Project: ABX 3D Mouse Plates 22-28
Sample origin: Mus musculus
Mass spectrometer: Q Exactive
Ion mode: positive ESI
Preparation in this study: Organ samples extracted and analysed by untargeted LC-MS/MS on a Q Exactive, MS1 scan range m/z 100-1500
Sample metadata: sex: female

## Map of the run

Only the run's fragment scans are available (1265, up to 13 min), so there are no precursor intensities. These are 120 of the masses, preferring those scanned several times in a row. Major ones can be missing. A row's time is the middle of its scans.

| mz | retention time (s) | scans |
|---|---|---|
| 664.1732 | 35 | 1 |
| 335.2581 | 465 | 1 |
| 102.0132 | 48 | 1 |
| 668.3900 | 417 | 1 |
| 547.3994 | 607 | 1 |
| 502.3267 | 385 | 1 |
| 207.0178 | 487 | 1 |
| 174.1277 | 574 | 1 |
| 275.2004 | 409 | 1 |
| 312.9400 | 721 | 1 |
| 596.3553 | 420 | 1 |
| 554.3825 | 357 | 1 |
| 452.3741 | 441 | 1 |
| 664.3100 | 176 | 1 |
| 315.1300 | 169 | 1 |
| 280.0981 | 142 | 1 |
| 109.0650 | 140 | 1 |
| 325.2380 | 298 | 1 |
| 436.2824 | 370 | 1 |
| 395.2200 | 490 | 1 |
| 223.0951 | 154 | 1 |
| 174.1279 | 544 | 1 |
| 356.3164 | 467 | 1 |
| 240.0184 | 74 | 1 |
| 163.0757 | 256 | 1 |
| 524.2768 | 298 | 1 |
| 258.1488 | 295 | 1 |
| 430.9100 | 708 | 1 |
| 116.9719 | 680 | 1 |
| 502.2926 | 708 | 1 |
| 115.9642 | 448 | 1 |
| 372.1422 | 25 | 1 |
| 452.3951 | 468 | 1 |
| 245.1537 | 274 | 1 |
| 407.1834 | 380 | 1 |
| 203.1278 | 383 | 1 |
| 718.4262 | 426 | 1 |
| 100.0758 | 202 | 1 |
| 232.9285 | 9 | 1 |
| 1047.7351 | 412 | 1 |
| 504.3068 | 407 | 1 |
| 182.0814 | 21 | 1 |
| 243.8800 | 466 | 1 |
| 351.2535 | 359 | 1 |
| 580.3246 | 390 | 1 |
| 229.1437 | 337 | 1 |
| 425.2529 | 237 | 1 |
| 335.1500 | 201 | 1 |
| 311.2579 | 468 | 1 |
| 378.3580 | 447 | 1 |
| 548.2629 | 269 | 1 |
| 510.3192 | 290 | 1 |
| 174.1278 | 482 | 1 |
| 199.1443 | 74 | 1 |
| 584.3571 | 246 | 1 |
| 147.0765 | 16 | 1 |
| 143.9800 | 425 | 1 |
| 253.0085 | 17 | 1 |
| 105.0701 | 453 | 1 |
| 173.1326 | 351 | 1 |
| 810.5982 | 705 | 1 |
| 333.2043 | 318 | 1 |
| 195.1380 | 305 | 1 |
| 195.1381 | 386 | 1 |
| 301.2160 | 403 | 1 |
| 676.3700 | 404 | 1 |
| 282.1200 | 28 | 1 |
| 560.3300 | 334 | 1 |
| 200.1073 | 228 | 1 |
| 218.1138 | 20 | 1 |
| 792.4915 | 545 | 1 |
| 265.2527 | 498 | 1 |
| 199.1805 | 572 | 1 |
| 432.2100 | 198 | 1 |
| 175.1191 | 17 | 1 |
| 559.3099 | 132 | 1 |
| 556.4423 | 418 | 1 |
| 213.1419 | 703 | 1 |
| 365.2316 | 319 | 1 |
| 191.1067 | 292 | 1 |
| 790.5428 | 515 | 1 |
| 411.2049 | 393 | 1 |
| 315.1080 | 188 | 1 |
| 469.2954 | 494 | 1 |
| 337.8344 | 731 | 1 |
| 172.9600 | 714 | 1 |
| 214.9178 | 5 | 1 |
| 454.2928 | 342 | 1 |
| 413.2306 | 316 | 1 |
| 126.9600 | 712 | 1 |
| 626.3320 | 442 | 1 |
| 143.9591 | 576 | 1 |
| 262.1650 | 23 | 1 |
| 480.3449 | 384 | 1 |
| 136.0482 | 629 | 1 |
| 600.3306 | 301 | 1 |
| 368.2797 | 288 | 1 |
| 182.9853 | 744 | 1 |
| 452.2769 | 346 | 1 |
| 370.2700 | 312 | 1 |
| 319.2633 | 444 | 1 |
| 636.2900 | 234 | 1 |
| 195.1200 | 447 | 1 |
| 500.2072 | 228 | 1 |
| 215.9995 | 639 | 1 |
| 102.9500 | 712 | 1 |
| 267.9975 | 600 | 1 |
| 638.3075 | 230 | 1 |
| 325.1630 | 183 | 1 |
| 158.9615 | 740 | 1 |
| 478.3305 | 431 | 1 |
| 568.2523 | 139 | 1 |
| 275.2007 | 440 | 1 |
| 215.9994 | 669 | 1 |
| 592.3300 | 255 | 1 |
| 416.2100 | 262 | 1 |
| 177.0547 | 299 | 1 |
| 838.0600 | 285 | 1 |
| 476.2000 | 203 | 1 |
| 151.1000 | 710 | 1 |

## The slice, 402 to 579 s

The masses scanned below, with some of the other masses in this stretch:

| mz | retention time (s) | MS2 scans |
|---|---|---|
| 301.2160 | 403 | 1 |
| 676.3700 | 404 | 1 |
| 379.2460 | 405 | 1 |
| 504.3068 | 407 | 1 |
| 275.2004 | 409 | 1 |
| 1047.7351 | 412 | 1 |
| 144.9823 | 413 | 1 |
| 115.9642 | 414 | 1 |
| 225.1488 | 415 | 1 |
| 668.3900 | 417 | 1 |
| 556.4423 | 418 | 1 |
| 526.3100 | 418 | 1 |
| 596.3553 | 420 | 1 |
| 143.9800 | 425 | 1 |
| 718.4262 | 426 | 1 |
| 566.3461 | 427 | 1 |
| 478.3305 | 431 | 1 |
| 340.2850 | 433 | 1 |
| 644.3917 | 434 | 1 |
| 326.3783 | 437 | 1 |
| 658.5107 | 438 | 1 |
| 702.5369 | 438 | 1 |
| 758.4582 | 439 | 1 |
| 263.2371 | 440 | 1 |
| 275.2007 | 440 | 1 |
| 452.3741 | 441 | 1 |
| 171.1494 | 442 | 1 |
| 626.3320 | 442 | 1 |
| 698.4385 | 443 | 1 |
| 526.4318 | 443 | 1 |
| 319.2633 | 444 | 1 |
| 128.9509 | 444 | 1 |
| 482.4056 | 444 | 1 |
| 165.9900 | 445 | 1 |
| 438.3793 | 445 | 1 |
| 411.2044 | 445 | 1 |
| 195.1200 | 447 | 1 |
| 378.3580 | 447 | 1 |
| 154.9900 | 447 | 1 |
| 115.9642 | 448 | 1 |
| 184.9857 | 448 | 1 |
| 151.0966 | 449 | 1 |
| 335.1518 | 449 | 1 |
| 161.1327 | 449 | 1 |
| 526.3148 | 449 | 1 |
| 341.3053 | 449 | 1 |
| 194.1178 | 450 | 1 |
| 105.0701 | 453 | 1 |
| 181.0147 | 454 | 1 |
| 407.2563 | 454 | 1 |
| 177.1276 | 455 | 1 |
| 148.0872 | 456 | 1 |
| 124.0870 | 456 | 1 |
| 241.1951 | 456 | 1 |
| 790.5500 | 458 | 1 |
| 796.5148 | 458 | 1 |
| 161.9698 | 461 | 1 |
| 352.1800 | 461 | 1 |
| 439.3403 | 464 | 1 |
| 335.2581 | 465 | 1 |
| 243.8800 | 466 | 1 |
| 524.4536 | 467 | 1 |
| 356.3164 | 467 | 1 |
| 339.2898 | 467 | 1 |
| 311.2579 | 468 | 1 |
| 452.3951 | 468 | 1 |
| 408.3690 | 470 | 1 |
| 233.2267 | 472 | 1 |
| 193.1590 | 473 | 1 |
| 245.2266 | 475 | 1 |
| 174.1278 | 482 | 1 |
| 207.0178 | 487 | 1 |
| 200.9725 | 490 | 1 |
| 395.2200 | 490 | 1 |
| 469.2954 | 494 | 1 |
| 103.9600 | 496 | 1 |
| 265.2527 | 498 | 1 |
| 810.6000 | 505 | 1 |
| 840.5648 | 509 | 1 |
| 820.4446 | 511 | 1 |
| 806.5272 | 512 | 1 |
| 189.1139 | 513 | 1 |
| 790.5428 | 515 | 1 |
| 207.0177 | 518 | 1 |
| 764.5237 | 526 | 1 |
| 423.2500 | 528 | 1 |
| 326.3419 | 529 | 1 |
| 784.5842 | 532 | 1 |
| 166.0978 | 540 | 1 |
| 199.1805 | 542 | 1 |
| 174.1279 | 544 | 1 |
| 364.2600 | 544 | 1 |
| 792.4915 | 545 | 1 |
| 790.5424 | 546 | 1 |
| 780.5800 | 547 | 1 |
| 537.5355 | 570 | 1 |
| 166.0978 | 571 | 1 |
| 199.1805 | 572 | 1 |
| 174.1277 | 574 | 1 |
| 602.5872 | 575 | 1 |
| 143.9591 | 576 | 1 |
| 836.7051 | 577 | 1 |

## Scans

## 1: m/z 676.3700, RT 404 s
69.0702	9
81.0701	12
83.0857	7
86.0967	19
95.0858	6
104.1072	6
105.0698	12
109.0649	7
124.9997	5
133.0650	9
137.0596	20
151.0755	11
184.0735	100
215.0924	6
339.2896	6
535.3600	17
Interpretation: Fragments with one fitting formula: 109.0649 C7H9O+, 105.0698 C8H9+, 104.1072 C5H14NO+, 95.0858 C7H11+, 86.0967 C5H12N+, 83.0857 C6H11+, 81.0701 C6H9+, 69.0702 C5H9+. Formula: undetermined. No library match.

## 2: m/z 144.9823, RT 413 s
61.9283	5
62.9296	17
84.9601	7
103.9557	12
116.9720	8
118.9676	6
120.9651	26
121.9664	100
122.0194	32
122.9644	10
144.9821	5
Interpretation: Likely inorganic or metal-containing ion.

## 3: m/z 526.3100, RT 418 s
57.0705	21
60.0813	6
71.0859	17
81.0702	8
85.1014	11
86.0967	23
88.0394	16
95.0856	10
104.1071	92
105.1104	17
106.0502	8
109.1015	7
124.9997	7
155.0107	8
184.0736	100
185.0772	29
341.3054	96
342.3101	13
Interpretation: Fragments with one fitting formula: 109.1015 C8H13+, 106.0502 C3H8NO3+, 104.1071 C5H14NO+, 95.0856 C7H11+, 88.0394 C3H6NO2+, 86.0967 C5H12N+, 85.1014 C6H13+, 81.0702 C6H9+, 71.0859 C5H11+, 60.0813 C3H10N+, 57.0705 C4H9+. Possible markers: 104.1071 (choline). Formula: undetermined. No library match.

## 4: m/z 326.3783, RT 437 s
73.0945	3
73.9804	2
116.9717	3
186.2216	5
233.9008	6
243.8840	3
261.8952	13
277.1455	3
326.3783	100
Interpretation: Best ion formula, uncertain: C22H48N+.

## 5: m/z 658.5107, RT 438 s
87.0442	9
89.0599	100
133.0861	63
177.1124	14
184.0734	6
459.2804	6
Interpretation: C33H72NO11+; most likely C33H68O11 as [M+NH4]+. No structure assigned. Likely class: Organooxygen compounds.
Structure candidates for C33H68O11 [M+NH4]+, most likely first: C13-Alcohol-10-ethoxylate, CCCCCCCCCCCCCOCCOCCOCCOCCOCCOCCOCCOCCOCCOCCO: 23%; CCCCCCCCCCCC(C)OCCOCCOCCOCCOCCOCCOCCOCCOCCOCCO: 20%; CC(C)CCCCCCCCCCOCCOCCOCCOCCOCCOCCOCCOCCOCCOCCO: 5%; not listed: 52%
Peaks: 459.2804 C20H43O11+; 177.1124 C8H17O4+; 133.0861 C6H13O3+; 89.0599 C4H9O2+; 87.0442 C4H7O2+

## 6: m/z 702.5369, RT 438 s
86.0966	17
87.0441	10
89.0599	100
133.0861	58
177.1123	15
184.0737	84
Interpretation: Fragments with one fitting formula: 133.0861 C6H13O3+, 89.0599 C4H9O2+, 87.0441 C4H7O2+, 86.0966 C5H12N+. Possible markers: 133.0861 (polyethylene glycol unit), 89.0599 (polyethylene glycol unit). Formula: undetermined. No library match.

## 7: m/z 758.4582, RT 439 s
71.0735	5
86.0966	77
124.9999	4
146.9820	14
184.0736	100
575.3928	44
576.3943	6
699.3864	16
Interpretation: Losses from the precursor: C3H9N to 699.3864. Fragments with one fitting formula: 86.0966 C5H12N+. Formula candidates: C37H70NNaO11P+, score 0.25. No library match.

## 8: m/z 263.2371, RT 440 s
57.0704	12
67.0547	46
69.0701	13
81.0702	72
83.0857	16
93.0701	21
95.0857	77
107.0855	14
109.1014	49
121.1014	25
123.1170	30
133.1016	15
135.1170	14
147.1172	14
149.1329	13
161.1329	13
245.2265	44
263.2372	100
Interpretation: Composition C18H31O+; not identified further. Likely class: Fatty Acyls.
Peaks: 263.2372 precursor; 245.2265 C18H29+ (loss of H2O); 161.1329 C12H17+; 149.1329 C11H17+; 147.1172 C11H15+; 135.1170 C10H15+; 133.1016 C10H13+; 123.1170 C9H15+; 121.1014 C9H13+; 109.1014 C8H13+; 107.0855 C8H11+; 95.0857 C7H11+; 93.0701 C7H9+; 83.0857 C6H11+; 81.0702 C6H9+; 69.0701 C5H9+; 67.0547 C5H7+; 57.0704 C4H9+

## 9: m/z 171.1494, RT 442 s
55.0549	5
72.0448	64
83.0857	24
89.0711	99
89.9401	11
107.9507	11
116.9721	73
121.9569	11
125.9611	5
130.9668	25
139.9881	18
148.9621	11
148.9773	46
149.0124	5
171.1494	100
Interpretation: [M+H]+ of C9H18N2O; a weak lead is 3-Cyclohexyl-1,1-dimethylurea, CN(C)C(=O)NC1CCCCC1 or something close to it.

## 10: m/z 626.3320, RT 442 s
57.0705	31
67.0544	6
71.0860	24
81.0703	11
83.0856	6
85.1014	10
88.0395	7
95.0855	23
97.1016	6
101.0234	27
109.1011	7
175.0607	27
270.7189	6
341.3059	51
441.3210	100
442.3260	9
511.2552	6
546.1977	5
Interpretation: Best ion formula, uncertain: C28H53NO12P+.
Peaks: 441.3210 C25H45O6+; 341.3059 C21H41O3+; 175.0607 C7H11O5+; 109.1011 C8H13+; 101.0234 C4H5O3+; 97.1016 C7H13+; 95.0855 C7H11+; 88.0395 C3H6NO2+; 85.1014 C6H13+; 83.0856 C6H11+; 81.0703 C6H9+; 71.0860 C5H11+; 67.0544 C5H7+; 57.0705 C4H9+

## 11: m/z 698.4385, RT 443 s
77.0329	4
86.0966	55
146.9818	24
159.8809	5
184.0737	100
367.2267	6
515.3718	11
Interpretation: Best ion formula, uncertain: C35H66NNaO9P+.
Peaks: 146.9818 C2H5NaO4P+; 86.0966 C5H12N+

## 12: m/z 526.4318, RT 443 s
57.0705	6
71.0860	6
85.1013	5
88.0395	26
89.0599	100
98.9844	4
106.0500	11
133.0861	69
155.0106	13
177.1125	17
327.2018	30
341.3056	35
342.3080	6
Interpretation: Best ion formula, uncertain: C27H60NO8+.
Peaks: 327.2018 C14H31O8+; 85.1013 C6H13+; 71.0860 C5H11+; 57.0705 C4H9+

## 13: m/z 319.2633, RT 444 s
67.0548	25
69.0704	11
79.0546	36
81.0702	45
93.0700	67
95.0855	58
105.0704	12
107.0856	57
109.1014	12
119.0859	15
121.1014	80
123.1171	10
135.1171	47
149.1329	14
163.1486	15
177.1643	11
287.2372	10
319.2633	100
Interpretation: A weak lead: FA 20:3;O methyl ester, C21H36O3, [M+H-H2O]+.
Peaks: 319.2633 precursor; 287.2372 C20H31O+ (loss of CH4O); 177.1643 C13H21+; 163.1486 C12H19+; 149.1329 C11H17+; 135.1171 C10H15+; 123.1171 C9H15+; 121.1014 C9H13+; 119.0859 C9H11+; 109.1014 C8H13+; 107.0856 C8H11+; 105.0704 C8H9+; 95.0855 C7H11+; 93.0700 C7H9+; 81.0702 C6H9+; 79.0546 C6H7+; 69.0704 C5H9+; 67.0548 C5H7+

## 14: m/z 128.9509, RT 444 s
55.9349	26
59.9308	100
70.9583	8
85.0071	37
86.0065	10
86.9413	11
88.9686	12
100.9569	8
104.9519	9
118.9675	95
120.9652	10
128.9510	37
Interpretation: Likely inorganic or metal-containing ion.

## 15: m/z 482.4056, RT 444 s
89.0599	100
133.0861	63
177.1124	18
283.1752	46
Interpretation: C25H56NO7+; most likely C25H52O7 as [M+NH4]+. No structure assigned. Likely class: Organooxygen compounds.
Structure candidates for C25H52O7 [M+NH4]+, most likely first: CCCCCCCCCCCCCOCCOCCOCCOCCOCCOCCO: 27%; CCCCCCCCCCCC(C)OCCOCCOCCOCCOCCOCCO (in silico): 8%; not listed: 65%
Peaks: 283.1752 C12H27O7+

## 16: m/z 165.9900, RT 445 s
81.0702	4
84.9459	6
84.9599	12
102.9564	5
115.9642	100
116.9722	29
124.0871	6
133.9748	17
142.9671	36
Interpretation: Likely inorganic or metal-containing ion.

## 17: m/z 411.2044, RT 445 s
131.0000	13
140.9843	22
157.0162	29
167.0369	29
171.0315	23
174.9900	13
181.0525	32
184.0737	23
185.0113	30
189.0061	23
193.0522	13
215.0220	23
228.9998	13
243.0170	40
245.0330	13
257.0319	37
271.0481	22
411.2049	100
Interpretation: Likely metal adduct ion. A better scan would help confirm this.

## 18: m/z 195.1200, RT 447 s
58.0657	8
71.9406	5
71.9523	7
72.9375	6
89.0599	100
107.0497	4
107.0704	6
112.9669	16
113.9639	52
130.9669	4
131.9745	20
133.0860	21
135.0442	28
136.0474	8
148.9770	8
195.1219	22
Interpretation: Formula: undetermined. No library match.

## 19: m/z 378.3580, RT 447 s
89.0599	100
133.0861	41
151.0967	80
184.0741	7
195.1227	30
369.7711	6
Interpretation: Best ion formula, uncertain: C21H48NO4+.
Structure candidates for C21H44O4 [M+NH4]+, most likely first: 2-[2-(2-pentadecoxyethoxy)ethoxy]ethanol, CCCCCCCCCCCCCCCOCCOCCOCCO: 47%; not listed: 53%
Peaks: 151.0967 C6H15O4+

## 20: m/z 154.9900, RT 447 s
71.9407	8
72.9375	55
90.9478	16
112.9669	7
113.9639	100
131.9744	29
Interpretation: Likely inorganic or metal-containing ion.

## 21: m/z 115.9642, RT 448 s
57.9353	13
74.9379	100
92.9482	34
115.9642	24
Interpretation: Likely inorganic or metal-containing ion.

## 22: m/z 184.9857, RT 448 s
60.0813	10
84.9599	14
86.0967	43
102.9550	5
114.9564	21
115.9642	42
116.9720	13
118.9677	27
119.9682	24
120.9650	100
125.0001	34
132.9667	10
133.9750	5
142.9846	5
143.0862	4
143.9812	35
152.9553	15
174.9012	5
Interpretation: Likely inorganic or metal-containing ion.

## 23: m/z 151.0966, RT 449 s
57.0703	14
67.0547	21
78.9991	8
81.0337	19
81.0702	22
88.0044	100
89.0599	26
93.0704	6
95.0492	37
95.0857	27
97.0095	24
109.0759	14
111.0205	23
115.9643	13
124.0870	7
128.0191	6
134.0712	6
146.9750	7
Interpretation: Best ion formula, uncertain: C6H15O4+.

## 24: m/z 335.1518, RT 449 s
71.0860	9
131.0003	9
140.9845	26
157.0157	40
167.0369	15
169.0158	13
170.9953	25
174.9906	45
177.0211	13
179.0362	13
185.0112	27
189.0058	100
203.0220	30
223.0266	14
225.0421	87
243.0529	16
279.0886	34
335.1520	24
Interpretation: Probably not a sample metabolite as such: nickel adduct ion, NiC16H27N3O+.

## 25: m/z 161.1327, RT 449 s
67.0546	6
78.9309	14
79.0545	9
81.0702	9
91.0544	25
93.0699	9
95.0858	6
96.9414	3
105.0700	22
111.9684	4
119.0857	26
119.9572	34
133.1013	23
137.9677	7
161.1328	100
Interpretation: Composition C12H17+; not identified further.
Structure candidates for C12H18O [M+H-H2O]+, most likely first: CC1(C)C2CC=C(C3(O)CC3)C1C2: 10%; 2-ethenyl-6-ethylidenebicyclo[2.2.2]octan-2-ol, C=CC1(O)CC2CCC1C(=CC)C2: 8%; not listed: 82%
Peaks: 161.1328 precursor; 133.1013 C10H13+ (loss of C2H4); 119.0857 C9H11+ (loss of C3H6); 105.0700 C8H9+ (loss of C4H8); 95.0858 C7H11+ (loss of C5H6); 93.0699 C7H9+ (loss of C5H8); 91.0544 C7H7+ (loss of C5H10); 81.0702 C6H9+ (loss of C6H8); 79.0545 C6H7+ (loss of C6H10); 67.0546 C5H7+ (loss of C7H10)

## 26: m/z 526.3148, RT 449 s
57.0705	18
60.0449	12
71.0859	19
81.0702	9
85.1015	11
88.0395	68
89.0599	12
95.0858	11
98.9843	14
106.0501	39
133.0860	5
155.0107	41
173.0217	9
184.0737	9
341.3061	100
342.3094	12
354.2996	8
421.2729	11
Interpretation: A weak lead: LPS 18:0, C24H48NO9P, [M+H]+.
Peaks: 421.2729 C21H42O6P+; 354.2996 C21H40NO3+; 341.3061 C21H41O3+; 184.0737 C5H15NO4P+; 173.0217 C3H10O6P+; 155.0107 C3H8O5P+; 133.0860 C6H13O3+; 106.0501 C3H8NO3+; 98.9843 H4O4P+; 95.0858 C7H11+; 89.0599 C4H9O2+; 88.0395 C3H6NO2+; 85.1015 C6H13+; 81.0702 C6H9+; 71.0859 C5H11+; 60.0449 C2H6NO+; 57.0705 C4H9+

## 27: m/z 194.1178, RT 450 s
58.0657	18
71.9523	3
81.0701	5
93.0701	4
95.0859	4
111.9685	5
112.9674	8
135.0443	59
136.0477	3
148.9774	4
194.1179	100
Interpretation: Tentatively (4-carboxyphenyl)methyl-trimethylazanium, C[N+](C)(C)Cc1ccc(C(=O)O)cc1 (C11H16NO2, [M]+).
Structure candidates for C11H16NO2 [M]+, most likely first: (4-carboxyphenyl)methyl-trimethylazanium, C[N+](C)(C)Cc1ccc(C(=O)O)cc1: 51%; not listed: 49%
Peaks: 194.1179 precursor; 135.0443 C8H7O2+ (loss of C3H9N); 95.0859 C7H11+ (loss of C4H5NO2); 93.0701 C7H9+; 81.0701 C6H9+; 58.0657 C3H8N+

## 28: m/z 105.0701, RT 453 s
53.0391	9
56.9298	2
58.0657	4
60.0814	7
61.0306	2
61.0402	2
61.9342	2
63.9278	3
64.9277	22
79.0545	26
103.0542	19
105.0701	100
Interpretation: Composition C8H9+; not identified further.

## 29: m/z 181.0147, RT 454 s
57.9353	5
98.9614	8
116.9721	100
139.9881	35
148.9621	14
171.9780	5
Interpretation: Likely inorganic or metal-containing ion.

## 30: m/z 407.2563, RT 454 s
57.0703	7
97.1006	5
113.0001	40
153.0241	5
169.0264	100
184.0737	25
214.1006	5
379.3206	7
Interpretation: C20H40O6P+; most likely C20H39O6P as [M+H]+. No structure assigned.
Structure candidates, most likely first: CCCCCCCCCCCCCCCC(=O)OCC1COP(=O)(OC)O1 as [M+H]+ (in silico): 16%; CCCCCCCCCCCCCCCC(=O)OCC(O)COP(=O)(O)OC as [M+H-H2O]+: 9%; not listed: 75%
Peaks: 169.0264 C4H10O5P+; 113.0001 CH6O4P+; 97.1006 C7H13+; 57.0703 C4H9+

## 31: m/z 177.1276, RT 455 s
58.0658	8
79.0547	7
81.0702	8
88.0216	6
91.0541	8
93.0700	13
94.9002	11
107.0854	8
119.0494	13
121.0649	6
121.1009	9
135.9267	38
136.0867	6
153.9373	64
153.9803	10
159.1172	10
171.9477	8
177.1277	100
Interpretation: Composition C12H17O+; not identified further.

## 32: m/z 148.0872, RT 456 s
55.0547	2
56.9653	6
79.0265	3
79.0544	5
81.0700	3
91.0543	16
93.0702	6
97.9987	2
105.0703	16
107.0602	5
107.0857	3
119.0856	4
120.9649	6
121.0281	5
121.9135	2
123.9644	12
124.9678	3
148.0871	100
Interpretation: Composition C8H10N3+; not identified further.

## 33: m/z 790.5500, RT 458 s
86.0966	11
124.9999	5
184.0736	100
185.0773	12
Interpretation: A weak lead: PS 36:2, C42H78NO10P, [M+H]+. The selected precursor is its M+2 isotope peak.

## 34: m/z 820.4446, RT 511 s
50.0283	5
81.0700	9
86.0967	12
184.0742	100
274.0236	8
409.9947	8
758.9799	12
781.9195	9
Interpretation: Fragments with one fitting formula: 86.0967 C5H12N+, 81.0700 C6H9+. Formula: undetermined. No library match.

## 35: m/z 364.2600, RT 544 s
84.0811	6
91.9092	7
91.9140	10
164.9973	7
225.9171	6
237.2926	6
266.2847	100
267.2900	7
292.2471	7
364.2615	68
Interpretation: Best ion formula, uncertain: C18H39NO4P+. A better scan would help confirm this.
Peaks: 364.2615 precursor; 266.2847 C18H36N+ (loss of H3PO4); 84.0811 C5H10N+

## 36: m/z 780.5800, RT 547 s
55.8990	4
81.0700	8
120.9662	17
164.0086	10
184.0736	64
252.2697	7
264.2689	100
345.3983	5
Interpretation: A weak lead: PE O-40:6, C45H80NO7P, [M+H]+. The selected precursor is its M+2 isotope peak.

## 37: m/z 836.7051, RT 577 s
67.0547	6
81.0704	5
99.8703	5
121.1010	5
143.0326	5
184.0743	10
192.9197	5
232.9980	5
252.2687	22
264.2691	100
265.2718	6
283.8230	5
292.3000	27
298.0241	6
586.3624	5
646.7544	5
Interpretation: Fragments with one fitting formula: 81.0704 C6H9+, 67.0547 C5H7+. Formula: undetermined. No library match.

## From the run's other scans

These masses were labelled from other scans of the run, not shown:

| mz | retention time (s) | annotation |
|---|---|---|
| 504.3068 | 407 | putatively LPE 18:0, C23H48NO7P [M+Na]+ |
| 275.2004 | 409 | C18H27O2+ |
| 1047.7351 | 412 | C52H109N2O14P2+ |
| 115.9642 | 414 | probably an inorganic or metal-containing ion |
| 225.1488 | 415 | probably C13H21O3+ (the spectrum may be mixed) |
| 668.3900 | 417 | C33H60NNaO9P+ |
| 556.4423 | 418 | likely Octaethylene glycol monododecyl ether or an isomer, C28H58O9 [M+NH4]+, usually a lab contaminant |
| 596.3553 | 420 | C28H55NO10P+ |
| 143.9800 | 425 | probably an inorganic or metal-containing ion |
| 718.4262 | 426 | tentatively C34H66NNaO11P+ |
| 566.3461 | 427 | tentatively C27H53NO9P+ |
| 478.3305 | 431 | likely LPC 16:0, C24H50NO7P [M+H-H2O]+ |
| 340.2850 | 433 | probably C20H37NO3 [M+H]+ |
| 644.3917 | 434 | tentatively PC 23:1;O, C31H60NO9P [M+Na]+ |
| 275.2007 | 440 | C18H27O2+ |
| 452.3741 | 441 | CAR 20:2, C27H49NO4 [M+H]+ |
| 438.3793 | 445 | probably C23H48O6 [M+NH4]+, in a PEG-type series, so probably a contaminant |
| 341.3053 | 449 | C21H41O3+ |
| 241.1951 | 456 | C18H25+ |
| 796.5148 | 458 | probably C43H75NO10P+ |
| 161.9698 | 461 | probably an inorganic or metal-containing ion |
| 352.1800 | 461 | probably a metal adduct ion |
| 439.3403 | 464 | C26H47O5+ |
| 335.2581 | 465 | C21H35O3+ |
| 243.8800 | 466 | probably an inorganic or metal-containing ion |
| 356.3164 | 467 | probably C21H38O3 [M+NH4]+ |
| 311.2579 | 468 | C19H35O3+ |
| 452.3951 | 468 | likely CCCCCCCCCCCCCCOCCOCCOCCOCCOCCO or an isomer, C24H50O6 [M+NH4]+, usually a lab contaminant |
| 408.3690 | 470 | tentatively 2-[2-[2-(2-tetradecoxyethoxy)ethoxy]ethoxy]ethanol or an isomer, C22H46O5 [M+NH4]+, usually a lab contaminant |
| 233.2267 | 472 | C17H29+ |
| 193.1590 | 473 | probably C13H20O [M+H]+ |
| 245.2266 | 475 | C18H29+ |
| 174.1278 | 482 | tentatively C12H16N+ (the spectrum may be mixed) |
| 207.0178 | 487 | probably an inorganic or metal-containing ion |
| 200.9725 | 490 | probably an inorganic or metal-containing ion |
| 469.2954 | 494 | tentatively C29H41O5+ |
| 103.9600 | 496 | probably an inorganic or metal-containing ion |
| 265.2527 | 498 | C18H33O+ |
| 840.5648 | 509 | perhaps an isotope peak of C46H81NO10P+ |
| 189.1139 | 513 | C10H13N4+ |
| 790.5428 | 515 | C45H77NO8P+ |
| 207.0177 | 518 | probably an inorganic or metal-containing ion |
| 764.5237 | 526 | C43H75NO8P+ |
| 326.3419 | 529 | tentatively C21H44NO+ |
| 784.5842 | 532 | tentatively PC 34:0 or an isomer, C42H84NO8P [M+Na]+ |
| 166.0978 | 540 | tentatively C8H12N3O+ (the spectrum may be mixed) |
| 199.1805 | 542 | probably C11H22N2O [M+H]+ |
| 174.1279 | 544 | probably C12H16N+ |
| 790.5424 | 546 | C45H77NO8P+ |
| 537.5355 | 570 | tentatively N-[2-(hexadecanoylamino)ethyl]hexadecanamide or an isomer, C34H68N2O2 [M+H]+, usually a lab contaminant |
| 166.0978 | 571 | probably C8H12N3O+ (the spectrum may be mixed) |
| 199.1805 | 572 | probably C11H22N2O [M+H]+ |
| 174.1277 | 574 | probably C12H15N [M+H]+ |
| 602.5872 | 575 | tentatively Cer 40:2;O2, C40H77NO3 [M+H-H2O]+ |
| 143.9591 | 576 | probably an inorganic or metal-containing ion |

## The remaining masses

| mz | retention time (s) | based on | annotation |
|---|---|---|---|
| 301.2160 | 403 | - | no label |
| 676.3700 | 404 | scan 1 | no label |
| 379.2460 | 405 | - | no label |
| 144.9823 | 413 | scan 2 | probably an inorganic or metal-containing ion |
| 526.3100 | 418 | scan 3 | no label |
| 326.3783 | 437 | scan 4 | tentatively C22H48N+ |
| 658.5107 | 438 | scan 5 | probably C33H68O11 [M+NH4]+ |
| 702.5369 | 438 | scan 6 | no label |
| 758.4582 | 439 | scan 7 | no label |
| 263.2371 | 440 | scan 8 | C18H31O+ |
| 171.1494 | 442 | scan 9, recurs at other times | tentatively 3-Cyclohexyl-1,1-dimethylurea or an isomer, C9H18N2O [M+H]+ (perhaps background, or a peak's tail) |
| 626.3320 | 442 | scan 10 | tentatively C28H53NO12P+ |
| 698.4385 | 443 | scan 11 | tentatively C35H66NNaO9P+ |
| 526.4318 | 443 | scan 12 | tentatively C27H60NO8+, in a PEG-type series, so probably a contaminant |
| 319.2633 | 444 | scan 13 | tentatively FA 20:3;O methyl ester, C21H36O3 [M+H-H2O]+ |
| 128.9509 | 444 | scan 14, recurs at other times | probably an inorganic or metal-containing ion (perhaps background, or a peak's tail) |
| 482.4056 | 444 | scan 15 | probably C25H52O7 [M+NH4]+, in a PEG-type series, so probably a contaminant |
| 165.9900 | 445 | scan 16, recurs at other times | probably an inorganic or metal-containing ion (perhaps background, or a peak's tail) |
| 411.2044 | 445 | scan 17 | probably a metal adduct ion |
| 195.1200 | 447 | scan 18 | no label |
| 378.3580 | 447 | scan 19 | tentatively C21H48NO4+ |
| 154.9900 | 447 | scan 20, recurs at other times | probably an inorganic or metal-containing ion (perhaps background, or a peak's tail) |
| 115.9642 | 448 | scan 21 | probably an inorganic or metal-containing ion |
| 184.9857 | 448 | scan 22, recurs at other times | probably an inorganic or metal-containing ion (perhaps background, or a peak's tail) |
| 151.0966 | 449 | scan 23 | tentatively C6H15O4+ |
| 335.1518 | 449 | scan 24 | probably a nickel adduct ion |
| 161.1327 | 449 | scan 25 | C12H17+ |
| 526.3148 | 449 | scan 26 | tentatively LPS 18:0, C24H48NO9P [M+H]+ |
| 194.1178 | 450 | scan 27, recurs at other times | tentatively (4-carboxyphenyl)methyl-trimethylazanium, C11H16NO2 [M]+, usually a lab contaminant (perhaps background, or a peak's tail) |
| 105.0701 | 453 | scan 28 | probably C8H9+ |
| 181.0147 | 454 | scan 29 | probably an inorganic or metal-containing ion |
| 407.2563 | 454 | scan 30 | probably C20H39O6P [M+H]+ |
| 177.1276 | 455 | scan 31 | probably C12H17O+ |
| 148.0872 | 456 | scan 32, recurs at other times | probably C8H10N3+ (perhaps background, or a peak's tail) |
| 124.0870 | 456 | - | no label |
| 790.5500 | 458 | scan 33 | perhaps an isotope peak of C42H79NO10P+ |
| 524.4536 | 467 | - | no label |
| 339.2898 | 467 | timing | probably [M+H]+ of the molecule that gives 356.3164 (C21H38O3) |
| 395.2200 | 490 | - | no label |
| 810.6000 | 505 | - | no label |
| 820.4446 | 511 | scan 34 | no label |
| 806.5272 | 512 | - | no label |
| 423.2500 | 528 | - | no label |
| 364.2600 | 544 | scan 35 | tentatively C18H39NO4P+ |
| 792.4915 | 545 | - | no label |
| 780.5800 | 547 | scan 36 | perhaps an isotope peak of C45H81NO7P+ |
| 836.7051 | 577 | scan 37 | no label |

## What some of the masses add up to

- At 467 s, 2 masses probably come from one molecule, C21H38O3: 356.3164 [M+NH4]+ and 339.2898 [M+H]+.